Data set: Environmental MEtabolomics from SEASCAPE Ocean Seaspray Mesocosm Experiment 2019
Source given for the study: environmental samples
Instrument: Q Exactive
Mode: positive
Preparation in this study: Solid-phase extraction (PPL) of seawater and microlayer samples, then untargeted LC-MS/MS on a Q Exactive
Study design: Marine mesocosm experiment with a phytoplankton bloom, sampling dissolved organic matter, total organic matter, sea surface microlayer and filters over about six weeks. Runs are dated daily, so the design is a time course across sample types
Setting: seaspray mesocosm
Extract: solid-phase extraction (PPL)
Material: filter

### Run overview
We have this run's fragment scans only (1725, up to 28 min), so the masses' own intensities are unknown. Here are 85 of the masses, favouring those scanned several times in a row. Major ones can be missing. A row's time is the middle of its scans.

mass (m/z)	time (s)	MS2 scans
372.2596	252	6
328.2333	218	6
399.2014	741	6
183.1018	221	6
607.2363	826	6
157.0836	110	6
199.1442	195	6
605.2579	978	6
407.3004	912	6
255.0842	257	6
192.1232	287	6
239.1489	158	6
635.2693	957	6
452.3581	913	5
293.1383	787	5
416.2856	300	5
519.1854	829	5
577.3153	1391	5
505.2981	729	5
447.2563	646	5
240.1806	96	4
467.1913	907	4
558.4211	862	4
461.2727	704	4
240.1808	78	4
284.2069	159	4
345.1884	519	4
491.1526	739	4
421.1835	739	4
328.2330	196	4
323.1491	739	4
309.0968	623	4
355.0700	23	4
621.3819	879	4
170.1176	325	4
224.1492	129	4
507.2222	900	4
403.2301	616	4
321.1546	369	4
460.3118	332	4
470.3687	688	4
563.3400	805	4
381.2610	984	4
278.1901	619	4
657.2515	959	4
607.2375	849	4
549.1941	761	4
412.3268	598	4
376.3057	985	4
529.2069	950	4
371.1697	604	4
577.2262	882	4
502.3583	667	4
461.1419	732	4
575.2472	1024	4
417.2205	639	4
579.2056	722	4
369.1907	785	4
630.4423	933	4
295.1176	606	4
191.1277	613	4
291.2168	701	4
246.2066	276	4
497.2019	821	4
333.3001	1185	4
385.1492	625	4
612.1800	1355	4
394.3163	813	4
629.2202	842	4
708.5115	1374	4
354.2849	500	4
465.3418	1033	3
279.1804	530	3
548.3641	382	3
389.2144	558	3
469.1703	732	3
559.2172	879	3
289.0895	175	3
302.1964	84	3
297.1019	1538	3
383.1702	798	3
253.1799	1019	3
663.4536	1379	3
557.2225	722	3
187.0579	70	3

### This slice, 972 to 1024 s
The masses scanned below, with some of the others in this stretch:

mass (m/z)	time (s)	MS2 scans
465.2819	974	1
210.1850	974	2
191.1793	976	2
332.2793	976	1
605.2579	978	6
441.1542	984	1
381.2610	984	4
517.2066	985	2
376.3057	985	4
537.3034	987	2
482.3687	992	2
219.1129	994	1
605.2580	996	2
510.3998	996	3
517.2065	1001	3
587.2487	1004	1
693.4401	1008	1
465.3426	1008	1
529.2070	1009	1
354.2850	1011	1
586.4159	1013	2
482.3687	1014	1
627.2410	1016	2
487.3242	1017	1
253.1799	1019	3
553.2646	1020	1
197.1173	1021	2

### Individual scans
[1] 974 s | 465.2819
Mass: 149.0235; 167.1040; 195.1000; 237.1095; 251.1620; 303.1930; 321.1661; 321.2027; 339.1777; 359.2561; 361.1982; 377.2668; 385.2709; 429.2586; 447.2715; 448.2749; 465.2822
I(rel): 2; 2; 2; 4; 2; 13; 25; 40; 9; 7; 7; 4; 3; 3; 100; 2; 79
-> Ion C24H42NaO7+, likely [M+Na]+ of C24H42O7; structure open. Estimated probability 0.98.
Peak formulas, by exact mass:
- 465.2822 precursor
- 447.2715 C24H40NaO6+ (loss of H2O)
- 361.1982 C19H30NaO5+
- 359.2561 C21H36NaO3+
- 339.1777 C16H28NaO6+
- 321.2027 C17H30NaO4+
- 321.1661 C16H26NaO5+
- 303.1930 C17H28NaO3+

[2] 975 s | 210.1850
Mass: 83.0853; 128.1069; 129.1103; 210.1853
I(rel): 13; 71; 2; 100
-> Ion C13H24NO+, likely [M+H]+ of C13H23NO; structure open. Estimated probability 0.97.
Peak formulas, by exact mass:
- 210.1853 precursor
- 128.1069 C7H14NO+ (loss of C6H10)
- 83.0853 C6H11+
Ranked candidates for C13H23NO [M+H]+:
- N,N-dicyclohexylformamide, O=CN(C1CCCCC1)C1CCCCC1: 0.40
- N-cyclohexylcyclohexanecarboxamide, O=C(NC1CCCCC1)C1CCCCC1: 0.07
- not listed: 0.53

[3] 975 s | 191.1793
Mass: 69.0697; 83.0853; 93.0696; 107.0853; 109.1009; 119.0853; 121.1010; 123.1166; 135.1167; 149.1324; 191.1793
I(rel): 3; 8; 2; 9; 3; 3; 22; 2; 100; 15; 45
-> Ion formula C14H23+; adduct and structure open. Estimated probability 1.00.
Peak formulas, by exact mass:
- 191.1793 precursor
- 149.1324 C11H17+ (loss of C3H6)
- 135.1167 C10H15+ (loss of C4H8)
- 121.1010 C9H13+ (loss of C5H10)
- 107.0853 C8H11+ (loss of C6H12)
- 83.0853 C6H11+

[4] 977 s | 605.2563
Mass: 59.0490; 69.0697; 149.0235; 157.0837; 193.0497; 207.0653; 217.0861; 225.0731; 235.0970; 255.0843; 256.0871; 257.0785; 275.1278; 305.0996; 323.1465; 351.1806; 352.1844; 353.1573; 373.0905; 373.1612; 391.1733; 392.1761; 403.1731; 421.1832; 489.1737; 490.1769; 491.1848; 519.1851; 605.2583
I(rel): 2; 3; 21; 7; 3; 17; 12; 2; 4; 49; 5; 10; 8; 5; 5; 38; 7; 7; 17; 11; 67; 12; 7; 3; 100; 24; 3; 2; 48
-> Ion C29H42NaO12+, likely [M+Na]+ of C29H42O12; structure open. Estimated probability 0.93.
Peak formulas, by exact mass:
- 605.2583 precursor
- 489.1737 C23H30NaO10+
- 403.1731 C20H28NaO7+
- 391.1733 C19H28NaO7+
- 373.1612 C19H26NaO6+
- 353.1573 C16H26NaO7+
- 351.1806 C19H27O6+
- 323.1465 C15H24NaO6+
- 305.0996 C14H18NaO6+
- 275.1278 C16H19O4+
- 257.0785 C13H14NaO4+
- 255.0843 C10H16NaO6+
- 217.0861 C13H13O3+
- 207.0653 C11H11O4+
- 157.0837 C6H14NaO3+
- 149.0235 C8H5O3+

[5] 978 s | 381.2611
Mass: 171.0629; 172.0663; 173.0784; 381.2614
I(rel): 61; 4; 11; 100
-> Best ion formula, uncertain: C20H38NaO5+. Estimated probability 0.67.
Peak formulas, by exact mass:
- 381.2614 precursor
- 173.0784 C6H14NaO4+
- 171.0629 C6H12NaO4+

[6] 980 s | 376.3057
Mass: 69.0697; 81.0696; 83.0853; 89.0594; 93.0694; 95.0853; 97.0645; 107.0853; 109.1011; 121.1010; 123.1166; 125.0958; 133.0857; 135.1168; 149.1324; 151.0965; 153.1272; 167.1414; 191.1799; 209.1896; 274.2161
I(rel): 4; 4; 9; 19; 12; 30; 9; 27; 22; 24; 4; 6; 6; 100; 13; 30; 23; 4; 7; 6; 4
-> Ion C20H42NO5+, likely [M+NH4]+ of C20H38O5; structure open. Estimated probability 0.89.
Peak formulas, by exact mass:
- 274.2161 C18H28NO+
- 191.1799 C14H23+
- 153.1272 C10H17O+
- 151.0965 C6H15O4+
- 149.1324 C11H17+
- 135.1168 C10H15+
- 125.0958 C8H13O+
- 121.1010 C9H13+
- 109.1011 C8H13+
- 107.0853 C8H11+
- 97.0645 C6H9O+
- 95.0853 C7H11+
- 93.0694 C7H9+
- 83.0853 C6H11+
- 81.0696 C6H9+
- 69.0697 C5H9+

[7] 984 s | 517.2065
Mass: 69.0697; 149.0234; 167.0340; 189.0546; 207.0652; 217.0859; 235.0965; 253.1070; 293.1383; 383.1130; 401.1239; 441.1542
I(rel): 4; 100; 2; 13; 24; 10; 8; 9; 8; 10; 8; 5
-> Best ion formula, uncertain: C27H33O10+. Estimated probability 0.81.
Peak formulas, by exact mass:
- 441.1542 C24H25O8+ (loss of C3H8O2)
- 401.1239 C21H21O8+
- 383.1130 C21H19O7+
- 293.1383 C16H21O5+
- 253.1070 C13H17O5+
- 235.0965 C13H15O4+
- 217.0859 C13H13O3+
- 207.0652 C11H11O4+
- 189.0546 C11H9O3+
- 149.0234 C8H5O3+
- 69.0697 C5H9+

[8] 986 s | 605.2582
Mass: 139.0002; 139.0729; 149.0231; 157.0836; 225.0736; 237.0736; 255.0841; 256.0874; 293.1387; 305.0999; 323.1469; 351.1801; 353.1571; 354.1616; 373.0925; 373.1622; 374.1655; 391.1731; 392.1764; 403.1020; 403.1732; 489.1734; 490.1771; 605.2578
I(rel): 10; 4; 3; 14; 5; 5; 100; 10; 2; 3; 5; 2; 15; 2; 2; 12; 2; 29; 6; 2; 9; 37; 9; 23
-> Best ion formula, uncertain: C31H41O12+. This scan alone may not settle the call.

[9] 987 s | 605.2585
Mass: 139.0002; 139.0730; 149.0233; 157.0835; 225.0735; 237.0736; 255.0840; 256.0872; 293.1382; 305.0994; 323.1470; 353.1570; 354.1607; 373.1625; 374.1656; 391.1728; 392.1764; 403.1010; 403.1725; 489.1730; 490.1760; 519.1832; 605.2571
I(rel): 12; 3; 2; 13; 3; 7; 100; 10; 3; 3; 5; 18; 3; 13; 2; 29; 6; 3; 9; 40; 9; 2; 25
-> Best ion formula, uncertain: C31H41O12+. This scan alone may not settle the call.

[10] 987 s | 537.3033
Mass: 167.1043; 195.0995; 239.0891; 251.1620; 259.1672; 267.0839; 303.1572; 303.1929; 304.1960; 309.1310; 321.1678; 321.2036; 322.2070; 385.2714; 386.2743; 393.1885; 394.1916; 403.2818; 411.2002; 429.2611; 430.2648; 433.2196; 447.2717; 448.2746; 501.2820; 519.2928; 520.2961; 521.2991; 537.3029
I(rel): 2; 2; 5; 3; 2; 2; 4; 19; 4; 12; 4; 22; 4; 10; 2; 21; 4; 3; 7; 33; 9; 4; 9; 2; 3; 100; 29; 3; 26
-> Ion C27H46NaO9+, likely [M+Na]+ of C27H46O9; structure open. Estimated probability 0.98.
Peak formulas, by exact mass:
- 537.3029 precursor
- 519.2928 C27H44NaO8+ (loss of H2O)
- 447.2717 C24H40NaO6+ (loss of C3H6O3)
- 429.2611 C24H38NaO5+
- 411.2002 C21H31O8+
- 393.1885 C19H30NaO7+
- 385.2714 C23H38NaO3+
- 321.2036 C17H30NaO4+
- 321.1678 C16H26NaO5+
- 309.1310 C14H22NaO6+
- 303.1929 C17H28NaO3+
- 303.1572 C16H24NaO4+
- 239.0891 C10H16NaO5+

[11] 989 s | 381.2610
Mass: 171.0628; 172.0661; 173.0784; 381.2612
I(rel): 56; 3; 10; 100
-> Comes out with scan 6, and the two masses fit one molecule, C20H38O5, as [M+NH4]+ there and [M+Na]+ here. So this ion is probably C20H38NaO5+.
Peak formulas, by exact mass:
- 381.2612 precursor
- 173.0784 C6H14NaO4+
- 171.0628 C6H12NaO4+

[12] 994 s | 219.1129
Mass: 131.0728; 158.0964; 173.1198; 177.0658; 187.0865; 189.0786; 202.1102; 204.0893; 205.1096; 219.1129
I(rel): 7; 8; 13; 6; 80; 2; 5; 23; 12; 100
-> Ion C12H15N2O2+, likely [M+H]+ of C12H14N2O2; structure open. Estimated probability 0.95.
Peak formulas, by exact mass:
- 219.1129 precursor
- 204.0893 C11H12N2O2+•
- 187.0865 C11H11N2O+ (loss of CH4O)
- 177.0658 C9H9N2O2+ (loss of C3H6)
- 158.0964 C11H12N+ (loss of CH3NO2)
Ranked candidates for C12H14N2O2 [M+H]+:
- 2,2,4-trimethyl-6-nitro-1H-quinoline, CC1=CC(C)(C)Nc2ccc([N+](=O)[O-])cc21: 0.31
- 2,2,4-trimethyl-7-nitro-1H-quinoline, CC1=CC(C)(C)Nc2cc([N+](=O)[O-])ccc21: 0.21
- 1,3,3-trimethyl-2-methylidene-5-nitroindole, C=C1N(C)c2ccc([N+](=O)[O-])cc2C1(C)C: 0.06
- not listed: 0.42

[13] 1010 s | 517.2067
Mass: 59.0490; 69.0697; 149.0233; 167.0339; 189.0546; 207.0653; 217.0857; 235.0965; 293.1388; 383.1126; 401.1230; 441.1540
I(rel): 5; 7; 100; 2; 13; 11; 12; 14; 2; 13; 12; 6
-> Best ion formula, uncertain: C27H33O10+. Estimated probability 0.81.
Peak formulas, by exact mass:
- 441.1540 C24H25O8+ (loss of C3H8O2)
- 401.1230 C21H21O8+
- 383.1126 C21H19O7+
- 235.0965 C13H15O4+
- 217.0857 C13H13O3+
- 207.0653 C11H11O4+
- 189.0546 C11H9O3+
- 149.0233 C8H5O3+
- 69.0697 C5H9+
- 59.0490 C3H7O+

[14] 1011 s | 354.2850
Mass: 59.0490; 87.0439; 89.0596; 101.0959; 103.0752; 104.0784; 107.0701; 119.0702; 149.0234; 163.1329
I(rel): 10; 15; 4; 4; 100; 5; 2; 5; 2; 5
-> Ion C17H40NO6+, likely [M+NH4]+ of C17H36O6; structure open. Estimated probability 0.93. Likely class: Organooxygen compounds.
Peak formulas, by exact mass:
- 163.1329 C8H19O3+
- 119.0702 C5H11O3+
- 103.0752 C5H11O2+
- 101.0959 C6H13O+
- 87.0439 C4H7O2+
- 59.0490 C3H7O+
Ranked candidates for C17H36O6 [M+NH4]+:
- CCCCOCCOCCOCOCCOCCOCCCC: 0.42
- not listed: 0.58

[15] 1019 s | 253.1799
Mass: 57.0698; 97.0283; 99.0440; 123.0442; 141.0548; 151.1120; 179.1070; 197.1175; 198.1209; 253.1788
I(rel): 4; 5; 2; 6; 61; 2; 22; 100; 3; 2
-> Ion C15H25O3+, likely [M+H]+ of C15H24O3; structure open. Estimated probability 0.94.
Peak formulas, by exact mass:
- 253.1788 precursor
- 197.1175 C11H17O3+ (loss of C4H8)
- 179.1070 C11H15O2+ (loss of C4H10O)
- 141.0548 C7H9O3+
- 123.0442 C7H7O2+
- 97.0283 C5H5O2+
Ranked candidates for C15H24O3 [M+H]+:
- 5,7-ditert-butyl-8-oxabicyclo[3.2.1]octane-3,6-dione, CC(C)(C)C1C(=O)C2(C(C)(C)C)CC(=O)CC1O2: 0.09
- CC(C)(C)CC(=O)C=CC=CC(=O)OC(C)(C)C (in silico): 0.04
- not listed: 0.87

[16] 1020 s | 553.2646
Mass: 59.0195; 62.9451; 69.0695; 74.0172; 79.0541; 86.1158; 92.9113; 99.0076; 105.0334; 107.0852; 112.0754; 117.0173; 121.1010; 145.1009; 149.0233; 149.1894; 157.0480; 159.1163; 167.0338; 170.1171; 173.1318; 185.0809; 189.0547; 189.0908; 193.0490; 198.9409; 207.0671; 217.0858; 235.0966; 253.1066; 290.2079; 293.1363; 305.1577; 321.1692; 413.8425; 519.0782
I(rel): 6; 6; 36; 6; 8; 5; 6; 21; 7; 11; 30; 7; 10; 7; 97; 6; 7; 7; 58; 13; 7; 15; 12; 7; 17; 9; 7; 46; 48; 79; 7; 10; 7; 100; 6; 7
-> Best ion formula, uncertain: C28H41O11+. Estimated probability 0.58.
Peak formulas, by exact mass:
- 321.1692 C18H25O5+
- 253.1066 C13H17O5+
- 235.0966 C13H15O4+
- 217.0858 C13H13O3+
- 193.0490 C10H9O4+
- 189.0908 C12H13O2+
- 189.0547 C11H9O3+
- 185.0809 C9H13O4+
- 173.1318 C13H17+
- 167.0338 C8H7O4+
- 159.1163 C12H15+
- 149.0233 C8H5O3+
- 145.1009 C11H13+
- 121.1010 C9H13+
- 117.0173 C4H5O4+
- 107.0852 C8H11+
- 105.0334 C7H5O+
- 99.0076 C4H3O3+
- 79.0541 C6H7+
- 69.0695 C5H9+

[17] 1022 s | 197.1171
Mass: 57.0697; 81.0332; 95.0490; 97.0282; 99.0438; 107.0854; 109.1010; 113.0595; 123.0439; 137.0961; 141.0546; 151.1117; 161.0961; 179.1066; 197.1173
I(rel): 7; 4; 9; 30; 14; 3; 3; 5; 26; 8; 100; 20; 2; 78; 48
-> Ion formula C11H17O3+; adduct and structure open. Estimated probability 1.00.
Peak formulas, by exact mass:
- 197.1173 precursor
- 179.1066 C11H15O2+ (loss of H2O)
- 151.1117 C10H15O+ (loss of CH2O2)
- 141.0546 C7H9O3+ (loss of C4H8)
- 137.0961 C9H13O+ (loss of C2H4O2)
- 123.0439 C7H7O2+ (loss of C4H10O)
- 113.0595 C6H9O2+ (loss of C5H8O)
- 99.0438 C5H7O2+ (loss of C6H10O)
- 97.0282 C5H5O2+
- 95.0490 C6H7O+
- 81.0332 C5H5O+
- 57.0697 C4H9+

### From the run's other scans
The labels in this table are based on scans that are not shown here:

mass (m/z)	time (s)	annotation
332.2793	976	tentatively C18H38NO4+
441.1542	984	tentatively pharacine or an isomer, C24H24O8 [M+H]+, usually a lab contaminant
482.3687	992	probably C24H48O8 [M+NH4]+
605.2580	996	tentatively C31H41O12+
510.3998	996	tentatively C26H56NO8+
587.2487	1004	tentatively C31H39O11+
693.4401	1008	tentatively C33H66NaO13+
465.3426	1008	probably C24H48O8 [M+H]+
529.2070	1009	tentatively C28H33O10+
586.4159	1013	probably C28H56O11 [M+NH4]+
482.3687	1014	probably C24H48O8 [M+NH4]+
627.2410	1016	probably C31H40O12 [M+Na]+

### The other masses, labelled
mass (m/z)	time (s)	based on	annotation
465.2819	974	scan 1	probably C24H42O7 [M+Na]+
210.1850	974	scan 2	probably C13H23NO [M+H]+
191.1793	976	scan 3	C14H23+
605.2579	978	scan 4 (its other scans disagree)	probably C29H42O12 [M+Na]+
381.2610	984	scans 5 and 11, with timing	probably [M+Na]+ of the molecule that gives 376.3057 (C20H38O5)
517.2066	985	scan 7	tentatively C27H33O10+
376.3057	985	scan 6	probably C20H38O5 [M+NH4]+
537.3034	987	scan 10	probably C27H46O9 [M+Na]+
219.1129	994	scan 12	probably C12H14N2O2 [M+H]+
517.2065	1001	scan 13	tentatively C27H33O10+
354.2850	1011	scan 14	probably C17H36O6 [M+NH4]+
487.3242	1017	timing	probably [M+Na]+ of the molecule that gives 482.3687 (C24H48O8)
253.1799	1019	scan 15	probably C15H24O3 [M+H]+
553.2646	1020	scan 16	tentatively C28H41O11+
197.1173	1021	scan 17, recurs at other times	C11H17O3+ (perhaps background, or a peak's tail)

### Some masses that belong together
- At 985 s, 2 masses probably come from one molecule, C20H38O5: 376.3057 [M+NH4]+ and 381.2610 [M+Na]+.
- At 1014 s, 2 masses probably come from one molecule, C24H48O8: 482.3687 [M+NH4]+ and 487.3242 [M+Na]+.